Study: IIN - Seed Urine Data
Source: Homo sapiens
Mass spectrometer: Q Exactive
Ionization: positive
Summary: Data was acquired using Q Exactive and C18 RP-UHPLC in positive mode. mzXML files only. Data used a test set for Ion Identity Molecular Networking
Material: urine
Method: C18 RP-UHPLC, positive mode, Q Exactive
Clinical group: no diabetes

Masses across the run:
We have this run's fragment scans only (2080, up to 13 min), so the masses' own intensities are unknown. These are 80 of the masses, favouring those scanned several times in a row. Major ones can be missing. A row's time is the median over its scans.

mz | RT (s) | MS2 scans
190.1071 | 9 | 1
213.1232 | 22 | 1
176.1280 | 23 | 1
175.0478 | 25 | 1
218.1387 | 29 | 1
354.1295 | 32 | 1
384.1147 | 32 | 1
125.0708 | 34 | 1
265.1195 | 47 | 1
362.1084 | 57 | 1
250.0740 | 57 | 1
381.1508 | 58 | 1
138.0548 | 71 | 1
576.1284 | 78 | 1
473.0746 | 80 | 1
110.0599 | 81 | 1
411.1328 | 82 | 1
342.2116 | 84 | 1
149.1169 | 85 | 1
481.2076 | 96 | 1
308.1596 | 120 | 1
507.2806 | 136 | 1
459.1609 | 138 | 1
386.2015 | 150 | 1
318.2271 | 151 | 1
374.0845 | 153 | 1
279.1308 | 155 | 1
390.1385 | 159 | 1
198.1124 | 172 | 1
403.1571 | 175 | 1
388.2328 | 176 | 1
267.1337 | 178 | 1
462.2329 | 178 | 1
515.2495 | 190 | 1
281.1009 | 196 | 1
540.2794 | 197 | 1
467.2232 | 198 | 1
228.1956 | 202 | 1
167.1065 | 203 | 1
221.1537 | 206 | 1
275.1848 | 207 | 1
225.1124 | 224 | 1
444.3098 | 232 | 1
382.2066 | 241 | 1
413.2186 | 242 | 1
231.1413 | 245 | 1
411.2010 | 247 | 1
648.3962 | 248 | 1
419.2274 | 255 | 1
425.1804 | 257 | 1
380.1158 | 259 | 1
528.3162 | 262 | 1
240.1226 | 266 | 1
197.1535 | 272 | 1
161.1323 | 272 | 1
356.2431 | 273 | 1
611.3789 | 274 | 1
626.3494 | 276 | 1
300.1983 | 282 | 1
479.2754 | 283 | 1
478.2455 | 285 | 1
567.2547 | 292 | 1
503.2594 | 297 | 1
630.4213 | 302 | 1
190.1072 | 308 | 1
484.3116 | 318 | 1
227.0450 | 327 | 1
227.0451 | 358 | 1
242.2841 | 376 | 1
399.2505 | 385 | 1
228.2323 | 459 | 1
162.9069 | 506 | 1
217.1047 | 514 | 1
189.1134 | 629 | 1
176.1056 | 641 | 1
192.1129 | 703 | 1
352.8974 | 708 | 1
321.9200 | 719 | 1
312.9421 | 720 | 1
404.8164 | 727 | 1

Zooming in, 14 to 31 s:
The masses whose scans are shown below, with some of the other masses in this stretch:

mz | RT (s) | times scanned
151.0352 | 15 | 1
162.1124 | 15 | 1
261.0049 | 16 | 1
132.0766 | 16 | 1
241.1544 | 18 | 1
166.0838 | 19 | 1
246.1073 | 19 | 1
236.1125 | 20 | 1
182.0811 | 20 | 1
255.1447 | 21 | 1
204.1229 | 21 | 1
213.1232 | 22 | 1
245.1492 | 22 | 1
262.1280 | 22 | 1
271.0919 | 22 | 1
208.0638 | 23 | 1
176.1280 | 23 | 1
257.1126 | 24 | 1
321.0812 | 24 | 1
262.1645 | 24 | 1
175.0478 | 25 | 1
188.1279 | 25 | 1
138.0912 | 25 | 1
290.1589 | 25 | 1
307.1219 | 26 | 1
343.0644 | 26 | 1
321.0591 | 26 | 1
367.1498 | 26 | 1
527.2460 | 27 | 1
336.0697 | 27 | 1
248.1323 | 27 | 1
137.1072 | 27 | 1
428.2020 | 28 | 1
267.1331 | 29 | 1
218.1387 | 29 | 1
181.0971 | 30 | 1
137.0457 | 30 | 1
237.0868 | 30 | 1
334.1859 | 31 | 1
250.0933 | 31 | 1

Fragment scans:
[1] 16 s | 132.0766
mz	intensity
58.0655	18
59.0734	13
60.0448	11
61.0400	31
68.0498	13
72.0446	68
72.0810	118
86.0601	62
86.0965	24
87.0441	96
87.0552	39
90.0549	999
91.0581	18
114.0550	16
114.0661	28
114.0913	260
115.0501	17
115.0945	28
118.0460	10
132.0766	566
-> Ion formula C4H10N3O2+; adduct and structure open. (p = 1.00).
Assigned peaks: 72.0446 = C3H6NO+ | 90.0549 = C3H8NO2+ | 132.0766 = precursor

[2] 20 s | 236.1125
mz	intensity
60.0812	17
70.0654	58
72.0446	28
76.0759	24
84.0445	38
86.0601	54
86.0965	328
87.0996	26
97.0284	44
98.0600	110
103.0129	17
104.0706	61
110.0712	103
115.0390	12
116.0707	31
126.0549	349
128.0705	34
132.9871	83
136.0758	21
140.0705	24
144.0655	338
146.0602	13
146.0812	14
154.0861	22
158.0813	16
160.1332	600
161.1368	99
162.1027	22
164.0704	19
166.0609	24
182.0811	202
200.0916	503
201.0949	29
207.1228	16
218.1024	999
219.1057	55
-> Likely formula C9H17NO6 ([M+H]+, ion C9H18NO6+). (p = 0.98).
Assigned peaks: 70.0654 = C4H8N+ | 86.0601 = C4H8NO+ | 86.0965 = C5H12N+ | 97.0284 = C5H5O2+ | 98.0600 = C5H8NO+ | 104.0706 = C4H10NO2+ | 126.0549 = C6H8NO2+ | 144.0655 = C6H10NO3+ | 182.0811 = C9H12NO3+ | 200.0916 = C9H14NO4+ | 218.1024 = C9H16NO5+
Candidates for C9H17NO6 [M+H]+, with the chance of each: CCC(=O)NC1C(O)OC(CO)C(O)C1O (0.07) | CCC(=O)NC(C=O)C(O)C(O)C(O)CO (0.06) | something else (0.87)

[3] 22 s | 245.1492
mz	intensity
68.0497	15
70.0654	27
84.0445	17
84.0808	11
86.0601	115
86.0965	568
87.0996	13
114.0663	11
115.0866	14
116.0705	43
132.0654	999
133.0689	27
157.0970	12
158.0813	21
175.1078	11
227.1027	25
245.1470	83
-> [M+H]+ of C11H20N2O4; probably CC(C)CC(N)C(=O)N1CC(O)CC1C(=O)O or a near isomer. (p = 0.70).
Assigned peaks: 86.0601 = C4H8NO+ | 86.0965 = C5H12N+ | 116.0705 = C5H10NO2+ | 132.0654 = C5H10NO3+ | 245.1470 = precursor

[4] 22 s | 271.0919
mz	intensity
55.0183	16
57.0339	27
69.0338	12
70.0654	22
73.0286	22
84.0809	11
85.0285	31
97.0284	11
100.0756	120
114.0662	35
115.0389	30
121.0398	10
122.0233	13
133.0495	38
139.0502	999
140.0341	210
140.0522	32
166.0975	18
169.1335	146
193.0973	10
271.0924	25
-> Likely formula C11H14N2O6 ([M+H]+, ion C11H15N2O6+). (p = 0.84).
Assigned peaks: 100.0756 = C5H10NO+ | 139.0502 = C6H7N2O2+ | 140.0341 = C6H6NO3+ | 271.0924 = precursor
Candidates for C11H14N2O6 [M+H]+, with the chance of each: 1 Beta-ribofuranosylpyridin-4-one 3-carboxamide, NC(=O)c1cn(C2OC(CO)C(O)C2O)ccc1=O (0.14) | NC(=O)c1cccn(C2OC(CO)C(O)C2O)c1=O (0.06) | something else (0.80)

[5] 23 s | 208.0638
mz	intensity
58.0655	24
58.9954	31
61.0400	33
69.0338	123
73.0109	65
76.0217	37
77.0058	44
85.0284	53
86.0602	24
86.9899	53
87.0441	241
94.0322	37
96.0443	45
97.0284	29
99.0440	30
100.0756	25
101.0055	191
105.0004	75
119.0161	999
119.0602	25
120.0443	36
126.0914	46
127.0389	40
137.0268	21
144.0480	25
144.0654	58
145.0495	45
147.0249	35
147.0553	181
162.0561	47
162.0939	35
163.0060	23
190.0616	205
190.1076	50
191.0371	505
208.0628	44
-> Ion formula C7H14NO4S+; adduct and structure open. (p = 1.00).
Assigned peaks: 69.0338 = C4H5O+ | 73.0109 = C3H5S+ | 77.0058 = C2H5OS+ | 85.0284 = C4H5O2+ | 86.9899 = C3H3OS+ | 87.0441 = C4H7O2+ | 96.0443 = C5H6NO+ | 101.0055 = C4H5OS+ | 105.0004 = C3H5O2S+ | 119.0161 = C4H7O2S+ | 126.0914 = C7H12NO+ | 127.0389 = C6H7O3+ | 144.0654 = C6H10NO3+ | 145.0495 = C6H9O4+ | 191.0371 = C7H11O4S+ | 208.0628 = precursor

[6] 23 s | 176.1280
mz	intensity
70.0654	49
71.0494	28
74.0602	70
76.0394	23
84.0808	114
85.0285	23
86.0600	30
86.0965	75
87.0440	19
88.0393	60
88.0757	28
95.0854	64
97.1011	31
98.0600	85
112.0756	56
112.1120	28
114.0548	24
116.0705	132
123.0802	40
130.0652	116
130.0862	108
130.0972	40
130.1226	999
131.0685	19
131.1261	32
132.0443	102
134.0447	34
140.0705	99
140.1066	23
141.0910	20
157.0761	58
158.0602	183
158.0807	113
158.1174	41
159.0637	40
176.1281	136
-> Likely formula C8H17NO3 ([M+H]+, ion C8H18NO3+). (p = 0.99).
Assigned peaks: 70.0654 = C4H8N+ | 74.0602 = C3H8NO+ | 84.0808 = C5H10N+ | 86.0965 = C5H12N+ | 88.0393 = C3H6NO2+ | 95.0854 = C7H11+ | 98.0600 = C5H8NO+ | 112.0756 = C6H10NO+ | 116.0705 = C5H10NO2+ | 130.0862 = C6H12NO2+ | 130.1226 = C7H16NO+ | 158.1174 = C8H16NO2+ | 176.1281 = precursor

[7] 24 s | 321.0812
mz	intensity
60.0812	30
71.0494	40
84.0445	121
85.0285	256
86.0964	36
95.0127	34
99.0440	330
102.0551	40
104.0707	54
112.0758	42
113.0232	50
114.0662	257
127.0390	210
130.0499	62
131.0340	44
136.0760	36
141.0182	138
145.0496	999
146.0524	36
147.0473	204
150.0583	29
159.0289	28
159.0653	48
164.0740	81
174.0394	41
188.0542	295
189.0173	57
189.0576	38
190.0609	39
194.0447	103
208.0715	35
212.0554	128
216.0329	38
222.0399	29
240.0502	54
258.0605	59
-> Ion formula probably C12H17O10+. (p = 0.63).
Assigned peaks: 71.0494 = C4H7O+ | 85.0285 = C4H5O2+ | 99.0440 = C5H7O2+ | 113.0232 = C5H5O3+ | 127.0390 = C6H7O3+ | 131.0340 = C5H7O4+ | 141.0182 = C6H5O4+ | 145.0496 = C6H9O4+ | 159.0653 = C7H11O4+

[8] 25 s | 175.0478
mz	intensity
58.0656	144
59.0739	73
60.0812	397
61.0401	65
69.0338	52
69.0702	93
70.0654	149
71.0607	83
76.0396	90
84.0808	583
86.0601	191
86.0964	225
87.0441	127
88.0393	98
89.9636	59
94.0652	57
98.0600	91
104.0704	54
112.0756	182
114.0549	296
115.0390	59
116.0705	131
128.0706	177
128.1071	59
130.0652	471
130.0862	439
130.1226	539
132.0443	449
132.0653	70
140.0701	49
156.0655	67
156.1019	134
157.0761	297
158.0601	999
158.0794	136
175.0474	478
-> Ion formula probably C7H8N2NaO2+. This ion alone may not settle the call. Much of the strong signal is not assigned to this ion.

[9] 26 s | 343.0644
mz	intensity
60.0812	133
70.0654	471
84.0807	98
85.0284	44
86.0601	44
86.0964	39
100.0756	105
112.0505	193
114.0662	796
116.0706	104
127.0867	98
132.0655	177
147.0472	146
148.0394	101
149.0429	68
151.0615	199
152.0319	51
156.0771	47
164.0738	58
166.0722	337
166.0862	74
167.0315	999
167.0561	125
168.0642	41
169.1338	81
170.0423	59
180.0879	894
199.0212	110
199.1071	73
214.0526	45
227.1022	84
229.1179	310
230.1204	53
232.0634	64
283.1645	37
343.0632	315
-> Mass differences fit C6H8O6 to 167.0315. Fragments with one fitting formula: 166.0722 C6H8N5O+, 151.0615 C6H7N4O+, 132.0655 C5H10NO3+, 127.0867 C6H11N2O+, 116.0706 C5H10NO2+, 114.0662 C4H8N3O+, 112.0505 C4H6N3O+, 100.0756 C5H10NO+, 84.0807 C5H10N+, 70.0654 C4H8N+, 60.0812 C3H10N+.

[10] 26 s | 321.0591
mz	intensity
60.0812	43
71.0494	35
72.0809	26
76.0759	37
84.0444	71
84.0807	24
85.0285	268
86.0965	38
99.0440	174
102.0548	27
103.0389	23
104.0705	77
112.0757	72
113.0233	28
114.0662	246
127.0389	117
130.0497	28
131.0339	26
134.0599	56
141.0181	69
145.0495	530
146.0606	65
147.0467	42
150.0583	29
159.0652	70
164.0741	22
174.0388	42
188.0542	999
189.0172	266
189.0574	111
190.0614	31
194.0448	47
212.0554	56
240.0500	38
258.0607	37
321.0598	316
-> Mass differences fit C5H8O4 to 189.0172. Fragments with one fitting formula: 159.0652 C7H11O4+, 145.0495 C6H9O4+, 127.0389 C6H7O3+, 114.0662 C4H8N3O+, 112.0757 C6H10NO+, 104.0705 C4H10NO2+, 99.0440 C5H7O2+, 85.0285 C4H5O2+, 84.0444 C4H6NO+. Candidate ion formulas, none certain: C9H14N4O7P+, score 0.25.

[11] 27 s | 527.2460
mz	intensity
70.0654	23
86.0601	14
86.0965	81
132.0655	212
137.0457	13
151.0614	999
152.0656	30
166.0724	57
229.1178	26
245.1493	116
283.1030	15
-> Comes out with scan 3, and together they fit one molecule, C11H20N2O4, as [M+H]+ there and [2M+K]+ here. Without that clue: Fragments with one fitting formula: 166.0724 C6H8N5O+, 151.0614 C6H7N4O+, 132.0655 C5H10NO3+, 86.0965 C5H12N+.

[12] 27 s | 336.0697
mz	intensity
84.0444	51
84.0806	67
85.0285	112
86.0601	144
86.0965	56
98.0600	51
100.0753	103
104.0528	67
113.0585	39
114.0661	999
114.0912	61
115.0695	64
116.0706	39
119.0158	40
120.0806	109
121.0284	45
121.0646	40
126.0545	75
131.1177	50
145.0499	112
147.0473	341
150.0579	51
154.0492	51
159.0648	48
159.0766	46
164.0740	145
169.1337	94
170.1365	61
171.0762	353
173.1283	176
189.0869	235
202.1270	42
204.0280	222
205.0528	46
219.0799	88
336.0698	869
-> Mass differences fit C5H8O4 to 204.0280. Fragments with one fitting formula: 171.0762 C7H11N2O3+, 120.0806 C8H10N+, 114.0912 C6H12NO+, 114.0661 C4H8N3O+, 98.0600 C5H8NO+, 86.0965 C5H12N+, 86.0601 C4H8NO+, 85.0285 C4H5O2+, 84.0806 C5H10N+, 84.0444 C4H6NO+.

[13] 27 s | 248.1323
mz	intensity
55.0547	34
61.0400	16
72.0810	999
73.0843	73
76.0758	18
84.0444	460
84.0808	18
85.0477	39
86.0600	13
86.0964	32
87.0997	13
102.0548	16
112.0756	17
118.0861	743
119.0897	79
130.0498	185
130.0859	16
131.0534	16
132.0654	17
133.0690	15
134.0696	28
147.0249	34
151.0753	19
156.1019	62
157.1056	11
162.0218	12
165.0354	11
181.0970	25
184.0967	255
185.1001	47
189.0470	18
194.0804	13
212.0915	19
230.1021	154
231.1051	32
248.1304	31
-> [M+H]+ of C10H18N2O5; best candidate, uncertain: gamma-glutamylvaline, CC(C)C(NC(=O)CCC(N)C(=O)O)C(=O)O. (p = 0.56) Class: Carboxylic acids and derivatives. The selected precursor is its M+1 isotope peak.

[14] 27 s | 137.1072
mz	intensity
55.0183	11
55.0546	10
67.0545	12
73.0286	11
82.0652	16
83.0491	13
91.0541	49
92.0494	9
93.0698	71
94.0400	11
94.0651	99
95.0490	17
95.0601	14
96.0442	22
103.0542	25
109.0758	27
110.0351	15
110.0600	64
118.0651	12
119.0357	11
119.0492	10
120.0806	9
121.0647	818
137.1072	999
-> Ion formula C8H13N2+; adduct and structure open.

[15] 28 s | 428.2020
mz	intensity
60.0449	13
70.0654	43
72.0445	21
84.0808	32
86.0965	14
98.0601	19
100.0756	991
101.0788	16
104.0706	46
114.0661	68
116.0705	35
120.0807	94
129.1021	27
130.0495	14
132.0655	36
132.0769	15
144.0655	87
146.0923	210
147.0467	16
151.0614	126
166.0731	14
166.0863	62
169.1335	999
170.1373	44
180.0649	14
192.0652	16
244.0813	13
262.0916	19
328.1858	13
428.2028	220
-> Fragments with one fitting formula: 169.1335 C9H17N2O+, 151.0614 C6H7N4O+, 146.0923 C5H12N3O2+, 144.0655 C6H10NO3+, 120.0807 C8H10N+, 114.0661 C4H8N3O+, 100.0756 C5H10NO+. Candidate ion formulas, none certain: C19H30N3O8+, score 0.35.

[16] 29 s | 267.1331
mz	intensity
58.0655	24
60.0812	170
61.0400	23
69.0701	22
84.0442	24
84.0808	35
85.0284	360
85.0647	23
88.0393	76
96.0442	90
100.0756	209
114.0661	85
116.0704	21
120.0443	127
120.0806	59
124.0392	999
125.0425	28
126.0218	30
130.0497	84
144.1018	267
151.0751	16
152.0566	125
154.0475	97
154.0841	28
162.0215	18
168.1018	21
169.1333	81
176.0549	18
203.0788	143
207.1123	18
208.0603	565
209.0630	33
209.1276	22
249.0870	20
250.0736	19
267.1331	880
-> Ion formula probably C13H19N2O4+. This spectrum alone may not be enough to confirm it. (p = 0.66).
Assigned peaks: 60.0812 = C3H10N+ | 85.0284 = C4H5O2+ | 88.0393 = C3H6NO2+ | 96.0442 = C5H6NO+ | 100.0756 = C5H10NO+ | 120.0443 = C7H6NO+ | 120.0806 = C8H10N+ | 124.0392 = C6H6NO2+ | 130.0497 = C5H8NO3+ | 144.1018 = C7H14NO2+ | 169.1333 = C9H17N2O+ | 208.0603 = C10H10NO4+ | 267.1331 = precursor
Candidates for C13H18N2O4 [M+H]+, with the chance of each: CC(=O)NC(CCCCn1cccc1C=O)C(=O)O (in silico) (0.12) | something else (0.88)

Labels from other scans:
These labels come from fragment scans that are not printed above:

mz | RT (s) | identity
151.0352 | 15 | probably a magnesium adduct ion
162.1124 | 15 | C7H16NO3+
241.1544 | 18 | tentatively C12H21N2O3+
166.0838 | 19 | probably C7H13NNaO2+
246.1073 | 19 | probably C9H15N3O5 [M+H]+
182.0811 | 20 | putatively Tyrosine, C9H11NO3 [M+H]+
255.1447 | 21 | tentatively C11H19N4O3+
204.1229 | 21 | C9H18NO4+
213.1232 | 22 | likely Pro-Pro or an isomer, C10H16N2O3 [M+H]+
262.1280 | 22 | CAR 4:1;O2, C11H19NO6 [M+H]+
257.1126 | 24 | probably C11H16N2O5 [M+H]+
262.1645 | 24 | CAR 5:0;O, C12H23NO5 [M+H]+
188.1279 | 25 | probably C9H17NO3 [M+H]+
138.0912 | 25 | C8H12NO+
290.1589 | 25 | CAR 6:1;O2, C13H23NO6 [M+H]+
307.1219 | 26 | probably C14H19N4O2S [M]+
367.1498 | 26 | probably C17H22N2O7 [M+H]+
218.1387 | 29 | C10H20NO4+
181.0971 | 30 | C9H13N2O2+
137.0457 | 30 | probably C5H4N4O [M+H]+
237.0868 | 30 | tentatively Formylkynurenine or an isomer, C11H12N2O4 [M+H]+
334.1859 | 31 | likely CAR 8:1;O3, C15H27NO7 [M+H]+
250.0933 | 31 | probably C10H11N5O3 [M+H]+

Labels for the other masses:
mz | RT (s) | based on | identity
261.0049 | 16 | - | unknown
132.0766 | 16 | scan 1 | C4H10N3O2+
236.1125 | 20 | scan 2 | probably C9H17NO6 [M+H]+
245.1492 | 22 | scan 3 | likely CC(C)CC(N)C(=O)N1CC(O)CC1C(=O)O or an isomer, C11H20N2O4 [M+H]+
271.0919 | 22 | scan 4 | probably C11H14N2O6 [M+H]+
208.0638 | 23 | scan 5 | C7H14NO4S+
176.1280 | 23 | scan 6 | probably C8H17NO3 [M+H]+
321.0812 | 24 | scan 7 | tentatively C12H17O10+
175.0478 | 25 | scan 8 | tentatively C7H8N2NaO2+ (the spectrum may be mixed)
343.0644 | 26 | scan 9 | unknown
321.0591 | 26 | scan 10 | unknown
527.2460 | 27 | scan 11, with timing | probably [2M+K]+ of the molecule that gives 245.1492 (likely CC(C)CC(N)C(=O)N1CC(O)CC1C(=O)O or an isomer)
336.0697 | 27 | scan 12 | unknown
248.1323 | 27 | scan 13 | perhaps an isotope peak of C10H19N2O5+
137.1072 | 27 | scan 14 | probably C8H13N2+
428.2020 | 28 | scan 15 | unknown
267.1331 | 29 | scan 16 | tentatively C13H19N2O4+

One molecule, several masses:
- At 22 s, 2 masses probably come from one molecule, likely CC(C)CC(N)C(=O)N1CC(O)CC1C(=O)O or an isomer (C11H20N2O4): 245.1492 [M+H]+ and 527.2460 [2M+K]+.